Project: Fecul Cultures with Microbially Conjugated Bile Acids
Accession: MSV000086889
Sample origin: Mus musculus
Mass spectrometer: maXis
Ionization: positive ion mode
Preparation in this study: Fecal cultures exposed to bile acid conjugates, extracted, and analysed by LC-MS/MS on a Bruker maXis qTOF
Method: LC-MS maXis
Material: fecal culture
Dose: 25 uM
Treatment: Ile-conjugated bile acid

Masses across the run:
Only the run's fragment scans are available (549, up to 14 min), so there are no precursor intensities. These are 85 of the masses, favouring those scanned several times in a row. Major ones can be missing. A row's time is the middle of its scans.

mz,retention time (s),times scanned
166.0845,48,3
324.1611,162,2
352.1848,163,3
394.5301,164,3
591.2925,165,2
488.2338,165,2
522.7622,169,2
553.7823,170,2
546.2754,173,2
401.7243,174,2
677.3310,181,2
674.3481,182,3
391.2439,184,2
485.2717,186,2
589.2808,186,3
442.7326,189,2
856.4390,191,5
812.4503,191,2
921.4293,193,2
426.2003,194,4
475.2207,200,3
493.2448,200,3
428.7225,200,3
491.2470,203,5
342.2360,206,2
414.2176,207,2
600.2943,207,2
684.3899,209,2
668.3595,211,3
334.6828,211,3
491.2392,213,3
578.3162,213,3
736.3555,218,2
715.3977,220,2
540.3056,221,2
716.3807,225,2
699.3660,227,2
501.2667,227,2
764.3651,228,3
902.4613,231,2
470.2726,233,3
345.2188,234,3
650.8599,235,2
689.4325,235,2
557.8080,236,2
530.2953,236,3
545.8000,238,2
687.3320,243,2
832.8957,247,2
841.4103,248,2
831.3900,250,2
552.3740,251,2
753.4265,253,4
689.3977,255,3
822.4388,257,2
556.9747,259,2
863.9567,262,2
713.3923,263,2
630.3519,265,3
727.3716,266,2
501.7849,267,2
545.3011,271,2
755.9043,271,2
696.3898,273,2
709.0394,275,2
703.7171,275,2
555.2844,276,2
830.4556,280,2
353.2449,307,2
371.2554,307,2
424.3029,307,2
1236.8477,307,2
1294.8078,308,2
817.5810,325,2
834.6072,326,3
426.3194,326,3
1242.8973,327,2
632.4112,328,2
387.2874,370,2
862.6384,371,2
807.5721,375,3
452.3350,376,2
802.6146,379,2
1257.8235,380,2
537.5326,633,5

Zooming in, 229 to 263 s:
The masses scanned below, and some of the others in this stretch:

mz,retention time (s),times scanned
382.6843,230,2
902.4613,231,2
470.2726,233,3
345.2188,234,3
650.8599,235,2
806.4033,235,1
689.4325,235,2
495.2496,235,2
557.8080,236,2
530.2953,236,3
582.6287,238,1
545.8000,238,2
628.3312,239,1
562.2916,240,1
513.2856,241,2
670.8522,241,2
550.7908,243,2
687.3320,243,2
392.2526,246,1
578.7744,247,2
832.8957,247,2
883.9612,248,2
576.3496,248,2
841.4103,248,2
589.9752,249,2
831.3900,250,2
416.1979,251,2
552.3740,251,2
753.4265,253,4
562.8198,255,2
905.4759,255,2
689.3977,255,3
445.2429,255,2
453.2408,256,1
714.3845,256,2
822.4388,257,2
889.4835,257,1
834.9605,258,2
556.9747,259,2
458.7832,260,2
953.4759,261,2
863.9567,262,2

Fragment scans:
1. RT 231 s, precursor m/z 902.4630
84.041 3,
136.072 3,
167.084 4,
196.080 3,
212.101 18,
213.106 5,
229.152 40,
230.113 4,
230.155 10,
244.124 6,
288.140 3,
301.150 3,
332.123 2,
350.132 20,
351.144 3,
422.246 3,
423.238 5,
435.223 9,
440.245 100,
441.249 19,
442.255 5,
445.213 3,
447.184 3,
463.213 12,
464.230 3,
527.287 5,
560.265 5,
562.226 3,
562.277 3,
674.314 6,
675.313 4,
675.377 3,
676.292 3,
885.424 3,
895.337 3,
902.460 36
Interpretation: C42H64N9O13+; most likely C42H63N9O13 as [M+H]+. No structure assigned. Likely class: Peptidomimetics.
Chance of each structure for C42H63N9O13 [M+H]+:
- CCC(C)C(NC(=O)C1CCCN1C(=O)C(CC(N)=O)NC(=O)C1CCCN1C(=O)C(NC(=O)C(CC(=O)O)NC(=O)C(CO)NC(=O)C(N)Cc1ccccc1)C(C)CC)C(=O)O, p=0.28
- not listed, p=0.72

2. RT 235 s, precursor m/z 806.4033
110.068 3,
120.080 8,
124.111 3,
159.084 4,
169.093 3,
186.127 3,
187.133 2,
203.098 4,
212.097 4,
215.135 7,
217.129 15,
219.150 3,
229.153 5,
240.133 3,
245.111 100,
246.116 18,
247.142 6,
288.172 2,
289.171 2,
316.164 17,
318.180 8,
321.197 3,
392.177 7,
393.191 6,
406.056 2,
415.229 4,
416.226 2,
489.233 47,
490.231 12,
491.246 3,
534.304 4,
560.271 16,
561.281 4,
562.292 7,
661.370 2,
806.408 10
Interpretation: Assigned ions: 247.142 C14H19N2O2+, 229.153 C11H21N2O3+, 120.080 C8H10N+. Tentatively CC(NC(=O)C(NC(=O)C(N)Cc1ccccc1)C(C)C)C(=O)N1CCCC1C(=O)NC(Cc1ccccc1)C(=O)N1CCCC1C(=O)NC(CCC(=O)O)C(=O)O or a related isomer (C41H55N7O10, [M+H]+). Likely class: Carboxylic acids and derivatives.

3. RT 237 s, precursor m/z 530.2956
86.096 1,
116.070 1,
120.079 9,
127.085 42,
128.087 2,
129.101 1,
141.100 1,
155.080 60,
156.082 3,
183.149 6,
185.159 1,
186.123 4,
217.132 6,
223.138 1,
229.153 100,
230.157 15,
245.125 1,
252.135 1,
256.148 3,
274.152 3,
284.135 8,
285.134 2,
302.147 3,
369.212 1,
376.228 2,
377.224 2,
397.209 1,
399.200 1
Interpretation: Assigned product ions: 229.153 C11H21N2O3+, 217.132 C13H17N2O+, 183.149 C10H19N2O+, 155.080 C7H11N2O2+, 127.085 C6H11N2O+, 120.079 C8H10N+. Ion formula C27H40N5O6+; adduct and structure open. Likely class: Polypeptides.

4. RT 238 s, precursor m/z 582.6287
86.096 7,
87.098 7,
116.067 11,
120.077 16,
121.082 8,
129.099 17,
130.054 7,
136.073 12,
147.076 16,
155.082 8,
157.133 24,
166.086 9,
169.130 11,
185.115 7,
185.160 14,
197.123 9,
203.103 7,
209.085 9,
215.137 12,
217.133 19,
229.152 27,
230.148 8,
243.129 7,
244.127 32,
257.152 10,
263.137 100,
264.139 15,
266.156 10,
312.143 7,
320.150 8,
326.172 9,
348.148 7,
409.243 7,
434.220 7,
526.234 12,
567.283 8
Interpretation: Fragments with one fitting formula: 157.133 C8H17N2O+, 86.096 C5H12N+.

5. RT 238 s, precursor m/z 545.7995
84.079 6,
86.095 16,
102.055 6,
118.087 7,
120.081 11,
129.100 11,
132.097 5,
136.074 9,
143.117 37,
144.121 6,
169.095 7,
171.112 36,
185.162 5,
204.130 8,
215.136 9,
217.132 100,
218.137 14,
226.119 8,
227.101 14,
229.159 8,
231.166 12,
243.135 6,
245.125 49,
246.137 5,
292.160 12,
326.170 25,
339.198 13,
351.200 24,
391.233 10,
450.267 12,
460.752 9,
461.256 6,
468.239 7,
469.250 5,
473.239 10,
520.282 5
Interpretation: Fragments with one fitting formula: 118.087 C5H12NO2+, 102.055 C4H8NO2+, 86.095 C5H12N+, 84.079 C5H10N+. Possible markers: 86.095 (leucine or isoleucine immonium).

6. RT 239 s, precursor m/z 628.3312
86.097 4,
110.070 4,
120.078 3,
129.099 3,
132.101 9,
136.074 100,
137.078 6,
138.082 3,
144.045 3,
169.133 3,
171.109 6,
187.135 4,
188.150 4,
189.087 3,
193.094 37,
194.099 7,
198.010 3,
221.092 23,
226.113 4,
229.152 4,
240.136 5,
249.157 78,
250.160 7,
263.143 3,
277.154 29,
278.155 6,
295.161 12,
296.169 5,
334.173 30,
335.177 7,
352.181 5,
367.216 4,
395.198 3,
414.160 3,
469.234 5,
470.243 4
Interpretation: Tentatively CC(C)CC(NC(=O)C(Cc1ccc(O)cc1)NC(=O)CNC(=O)C(CC(C)C)NC(=O)C(N)Cc1ccc(O)cc1)C(=O)O or a related isomer (C32H45N5O8, [M+H]+). Likely class: Polypeptides.
Chance of each structure for C32H45N5O8 [M+H]+:
- CC(C)CC(NC(=O)C(Cc1ccc(O)cc1)NC(=O)CNC(=O)C(CC(C)C)NC(=O)C(N)Cc1ccc(O)cc1)C(=O)O, p=0.41
- CCC(C)C(NC(=O)C(N)Cc1ccc(O)cc1)C(=O)NCC(=O)NC(Cc1ccc(O)cc1)C(=O)NC(CC(C)C)C(=O)O (in silico), p=0.05
- not listed, p=0.54

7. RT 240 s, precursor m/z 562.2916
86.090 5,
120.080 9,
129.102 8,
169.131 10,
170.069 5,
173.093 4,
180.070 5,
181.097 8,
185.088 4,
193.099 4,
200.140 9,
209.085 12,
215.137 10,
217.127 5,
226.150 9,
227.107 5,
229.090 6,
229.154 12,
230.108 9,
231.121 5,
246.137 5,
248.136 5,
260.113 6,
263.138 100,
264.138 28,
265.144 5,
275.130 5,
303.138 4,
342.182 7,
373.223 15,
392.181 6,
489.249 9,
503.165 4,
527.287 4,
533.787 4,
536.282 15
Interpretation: Fragments with one fitting formula: 129.102 C6H13N2O+, 120.080 C8H10N+.

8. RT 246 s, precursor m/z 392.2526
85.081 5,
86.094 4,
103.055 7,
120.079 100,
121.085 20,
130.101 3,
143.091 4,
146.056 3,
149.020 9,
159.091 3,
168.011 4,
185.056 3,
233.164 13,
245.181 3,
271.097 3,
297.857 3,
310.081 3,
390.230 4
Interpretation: Tentatively Phe-Ile-Leu, CCC(C)C(NC(=O)C(N)Cc1ccccc1)C(=O)NC(CC(C)C)C(=O)O or a related isomer (C21H33N3O4, [M+H]+). Likely class: Polypeptides.

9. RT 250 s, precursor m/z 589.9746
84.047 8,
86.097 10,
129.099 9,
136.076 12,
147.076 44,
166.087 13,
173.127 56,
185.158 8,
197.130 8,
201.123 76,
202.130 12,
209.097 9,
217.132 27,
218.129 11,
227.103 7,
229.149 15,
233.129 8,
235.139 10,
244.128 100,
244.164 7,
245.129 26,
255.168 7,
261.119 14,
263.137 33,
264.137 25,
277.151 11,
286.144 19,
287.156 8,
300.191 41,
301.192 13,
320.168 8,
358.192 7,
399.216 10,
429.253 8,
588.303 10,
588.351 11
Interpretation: Fragments with one fitting formula: 86.097 C5H12N+.

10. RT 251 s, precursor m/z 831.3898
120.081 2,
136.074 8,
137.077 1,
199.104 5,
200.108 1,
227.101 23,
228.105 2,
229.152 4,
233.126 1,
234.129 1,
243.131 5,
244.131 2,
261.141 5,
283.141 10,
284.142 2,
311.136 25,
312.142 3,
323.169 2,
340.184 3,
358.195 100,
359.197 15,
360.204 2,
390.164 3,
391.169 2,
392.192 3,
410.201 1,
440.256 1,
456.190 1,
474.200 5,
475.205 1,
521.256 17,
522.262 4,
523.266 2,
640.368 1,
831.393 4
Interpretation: Tentatively CC(C)CC(NC(=O)C(CCC(=O)O)NC(=O)C1CCCN1C(=O)C(Cc1ccc(O)cc1)NC(=O)C(Cc1ccccc1)NC(=O)C(N)Cc1ccc(O)cc1)C(=O)O or a related isomer (C43H54N6O11, [M+H]+). Likely class: Polypeptides.
Chance of each structure for C43H54N6O11 [M+H]+:
- CC(C)CC(NC(=O)C(CCC(=O)O)NC(=O)C1CCCN1C(=O)C(Cc1ccc(O)cc1)NC(=O)C(Cc1ccccc1)NC(=O)C(N)Cc1ccc(O)cc1)C(=O)O, p=0.38
- not listed, p=0.62

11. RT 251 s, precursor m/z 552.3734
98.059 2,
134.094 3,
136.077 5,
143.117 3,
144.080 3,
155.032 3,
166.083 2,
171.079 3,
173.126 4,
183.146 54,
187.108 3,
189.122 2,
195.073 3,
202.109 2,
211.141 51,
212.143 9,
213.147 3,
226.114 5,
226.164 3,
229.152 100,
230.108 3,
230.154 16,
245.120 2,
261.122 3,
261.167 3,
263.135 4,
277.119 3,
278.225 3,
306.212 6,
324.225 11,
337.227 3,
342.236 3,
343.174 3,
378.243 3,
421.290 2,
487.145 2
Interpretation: C28H50N5O6+; most likely C28H49N5O6 as [M+H]+. No structure assigned.
Chance of each structure for C28H49N5O6 [M+H]+:
- CC(C)CC(N)C(=O)N1CCCC1C(=O)NC(CC(C)C)C(=O)N1CCCC1C(=O)NC(CC(C)C)C(=O)O, p=0.15
- CCC(C)C(N)C(=O)N1CCCC1C(=O)NC(C(=O)N1CCCC1C(=O)NC(C(=O)O)C(C)CC)C(C)CC (in silico), p=0.03
- not listed, p=0.82

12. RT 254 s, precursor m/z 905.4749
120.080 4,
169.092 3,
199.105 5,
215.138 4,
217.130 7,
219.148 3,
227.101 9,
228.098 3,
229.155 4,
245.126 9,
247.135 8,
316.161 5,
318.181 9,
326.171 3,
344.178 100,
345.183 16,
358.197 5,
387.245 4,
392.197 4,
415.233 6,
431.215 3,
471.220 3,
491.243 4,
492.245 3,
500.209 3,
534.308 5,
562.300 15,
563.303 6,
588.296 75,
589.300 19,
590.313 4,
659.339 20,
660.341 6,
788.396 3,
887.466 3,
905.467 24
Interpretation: Tentatively CC(NC(=O)C(NC(=O)C(N)Cc1ccccc1)C(C)C)C(=O)N1CCCC1C(=O)NC(Cc1ccccc1)C(=O)N1CCCC1C(=O)NC(CCC(=O)O)C(=O)NC(C(=O)O)C(C)C or a related isomer (C46H64N8O11, [M+H]+). Likely class: Carboxylic acids and derivatives.

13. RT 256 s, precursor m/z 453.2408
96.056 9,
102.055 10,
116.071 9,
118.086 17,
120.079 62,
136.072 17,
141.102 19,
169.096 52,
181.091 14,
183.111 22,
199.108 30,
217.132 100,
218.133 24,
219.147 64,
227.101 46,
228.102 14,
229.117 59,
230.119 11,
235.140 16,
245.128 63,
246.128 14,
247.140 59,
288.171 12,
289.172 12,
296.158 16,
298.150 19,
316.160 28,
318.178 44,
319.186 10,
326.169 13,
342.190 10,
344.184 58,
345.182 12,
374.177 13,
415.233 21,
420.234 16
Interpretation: Fragments with one fitting formula: 118.086 C5H12NO2+, 102.055 C4H8NO2+.

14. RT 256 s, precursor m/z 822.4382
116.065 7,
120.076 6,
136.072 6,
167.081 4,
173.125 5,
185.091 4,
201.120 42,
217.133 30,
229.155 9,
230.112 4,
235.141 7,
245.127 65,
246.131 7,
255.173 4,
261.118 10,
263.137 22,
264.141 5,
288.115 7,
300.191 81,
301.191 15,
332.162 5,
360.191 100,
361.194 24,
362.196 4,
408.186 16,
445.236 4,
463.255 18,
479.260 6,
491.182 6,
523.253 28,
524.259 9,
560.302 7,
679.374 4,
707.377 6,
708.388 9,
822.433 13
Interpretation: Fragments: 263.137 C14H19N2O3+, 245.127 C14H17N2O2+, 217.133 C13H17N2O+. C42H60N7O10+; most likely C42H59N7O10 as [M+H]+. No structure assigned. Likely class: Carboxylic acids and derivatives.
Chance of each structure for C42H59N7O10 [M+H]+:
- CC(C)CC(NC(=O)C(N)CO)C(=O)NC(C(=O)NC(Cc1ccc(O)cc1)C(=O)N1CCCC1C(=O)NC(Cc1ccccc1)C(=O)N1CCCC1C(=O)O)C(C)C (in silico), p=0.11
- CCC(C)C(NC(=O)C(N)CO)C(=O)NC(C(=O)NC(Cc1ccc(O)cc1)C(=O)N1CCCC1C(=O)NC(Cc1ccccc1)C(=O)N1CCCC1C(=O)O)C(C)C (in silico), p=0.04
- not listed, p=0.85

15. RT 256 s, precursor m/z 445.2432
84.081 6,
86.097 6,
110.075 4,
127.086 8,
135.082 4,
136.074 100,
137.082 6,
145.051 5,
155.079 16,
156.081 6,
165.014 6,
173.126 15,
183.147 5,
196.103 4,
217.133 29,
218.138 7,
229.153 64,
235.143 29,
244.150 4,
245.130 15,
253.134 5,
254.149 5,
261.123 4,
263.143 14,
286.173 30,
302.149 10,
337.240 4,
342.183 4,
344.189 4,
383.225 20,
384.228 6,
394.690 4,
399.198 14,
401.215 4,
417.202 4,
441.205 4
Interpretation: Precursor loses C2H6O to 399.198. Fragments with one fitting formula: 86.097 C5H12N+, 84.081 C5H10N+.

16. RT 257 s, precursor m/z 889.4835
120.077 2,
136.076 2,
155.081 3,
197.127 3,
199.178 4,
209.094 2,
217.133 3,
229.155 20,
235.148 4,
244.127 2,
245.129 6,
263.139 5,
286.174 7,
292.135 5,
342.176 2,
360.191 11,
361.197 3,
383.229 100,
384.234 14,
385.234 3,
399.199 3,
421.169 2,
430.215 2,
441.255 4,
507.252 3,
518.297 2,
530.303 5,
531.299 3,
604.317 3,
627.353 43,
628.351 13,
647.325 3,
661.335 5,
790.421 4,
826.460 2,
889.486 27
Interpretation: C46H65N8O10+; most likely C46H64N8O10 as [M+H]+. No structure assigned.
Chance of each structure for C46H64N8O10 [M+H]+:
- CCC(C)C(NC(=O)C1CCCN1C(=O)CNC(=O)C1CCCN1C(=O)C(Cc1ccccc1)NC(=O)C1CCCN1C(=O)C(Cc1ccc(O)cc1)NC(=O)C(N)C(C)C)C(=O)O, p=0.17
- not listed, p=0.83

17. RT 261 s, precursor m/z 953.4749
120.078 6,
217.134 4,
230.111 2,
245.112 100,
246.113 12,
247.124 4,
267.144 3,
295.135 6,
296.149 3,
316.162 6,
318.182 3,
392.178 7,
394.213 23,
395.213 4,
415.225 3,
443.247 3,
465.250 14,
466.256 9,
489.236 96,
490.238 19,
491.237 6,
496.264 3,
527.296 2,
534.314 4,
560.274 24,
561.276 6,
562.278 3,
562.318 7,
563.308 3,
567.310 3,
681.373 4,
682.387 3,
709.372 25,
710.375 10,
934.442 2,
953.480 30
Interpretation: Ion formula probably C50H65N8O11+.
Chance of each structure for C50H64N8O11 [M+H]+:
- CC(NC(=O)C(NC(=O)C(Cc1ccccc1)NC(=O)C(N)Cc1ccccc1)C(C)C)C(=O)N1CCCC1C(=O)NC(Cc1ccccc1)C(=O)N1CCCC1C(=O)NC(CCC(=O)O)C(=O)O (in silico), p=0.12
- not listed, p=0.88

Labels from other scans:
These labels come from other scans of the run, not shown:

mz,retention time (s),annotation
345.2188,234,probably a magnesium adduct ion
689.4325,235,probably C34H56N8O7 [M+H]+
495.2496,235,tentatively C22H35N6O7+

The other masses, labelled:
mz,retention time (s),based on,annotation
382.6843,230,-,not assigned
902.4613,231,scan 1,probably C42H63N9O13 [M+H]+
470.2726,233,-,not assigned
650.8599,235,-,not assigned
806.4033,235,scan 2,"tentatively CC(NC(=O)C(NC(=O)C(N)Cc1ccccc1)C(C)C)C(=O)N1CCCC1C(=O)NC(Cc1ccccc1)C(=O)N1CCCC1C(=O)NC(CCC(=O)O)C(=O)O or an isomer, C41H55N7O10 [M+H]+"
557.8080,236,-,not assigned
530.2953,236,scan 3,C27H40N5O6+
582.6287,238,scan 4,not assigned
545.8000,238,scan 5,not assigned
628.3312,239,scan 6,"tentatively CC(C)CC(NC(=O)C(Cc1ccc(O)cc1)NC(=O)CNC(=O)C(CC(C)C)NC(=O)C(N)Cc1ccc(O)cc1)C(=O)O or an isomer, C32H45N5O8 [M+H]+"
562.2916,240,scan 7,not assigned
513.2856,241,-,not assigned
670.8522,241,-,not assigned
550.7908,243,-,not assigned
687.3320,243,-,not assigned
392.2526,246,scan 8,"tentatively Phe-Ile-Leu or an isomer, C21H33N3O4 [M+H]+"
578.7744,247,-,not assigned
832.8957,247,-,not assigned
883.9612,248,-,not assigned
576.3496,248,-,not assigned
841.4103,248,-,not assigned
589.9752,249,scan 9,not assigned
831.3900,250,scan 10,"tentatively CC(C)CC(NC(=O)C(CCC(=O)O)NC(=O)C1CCCN1C(=O)C(Cc1ccc(O)cc1)NC(=O)C(Cc1ccccc1)NC(=O)C(N)Cc1ccc(O)cc1)C(=O)O or an isomer, C43H54N6O11 [M+H]+"
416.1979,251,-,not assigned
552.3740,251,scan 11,probably C28H49N5O6 [M+H]+
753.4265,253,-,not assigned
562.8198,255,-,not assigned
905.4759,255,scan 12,"tentatively CC(NC(=O)C(NC(=O)C(N)Cc1ccccc1)C(C)C)C(=O)N1CCCC1C(=O)NC(Cc1ccccc1)C(=O)N1CCCC1C(=O)NC(CCC(=O)O)C(=O)NC(C(=O)O)C(C)C or an isomer, C46H64N8O11 [M+H]+"
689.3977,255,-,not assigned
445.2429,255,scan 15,not assigned
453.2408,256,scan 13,not assigned
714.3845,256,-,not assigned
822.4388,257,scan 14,probably C42H59N7O10 [M+H]+
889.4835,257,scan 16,probably C46H64N8O10 [M+H]+
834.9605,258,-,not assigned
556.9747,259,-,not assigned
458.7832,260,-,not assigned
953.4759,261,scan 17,tentatively C50H65N8O11+
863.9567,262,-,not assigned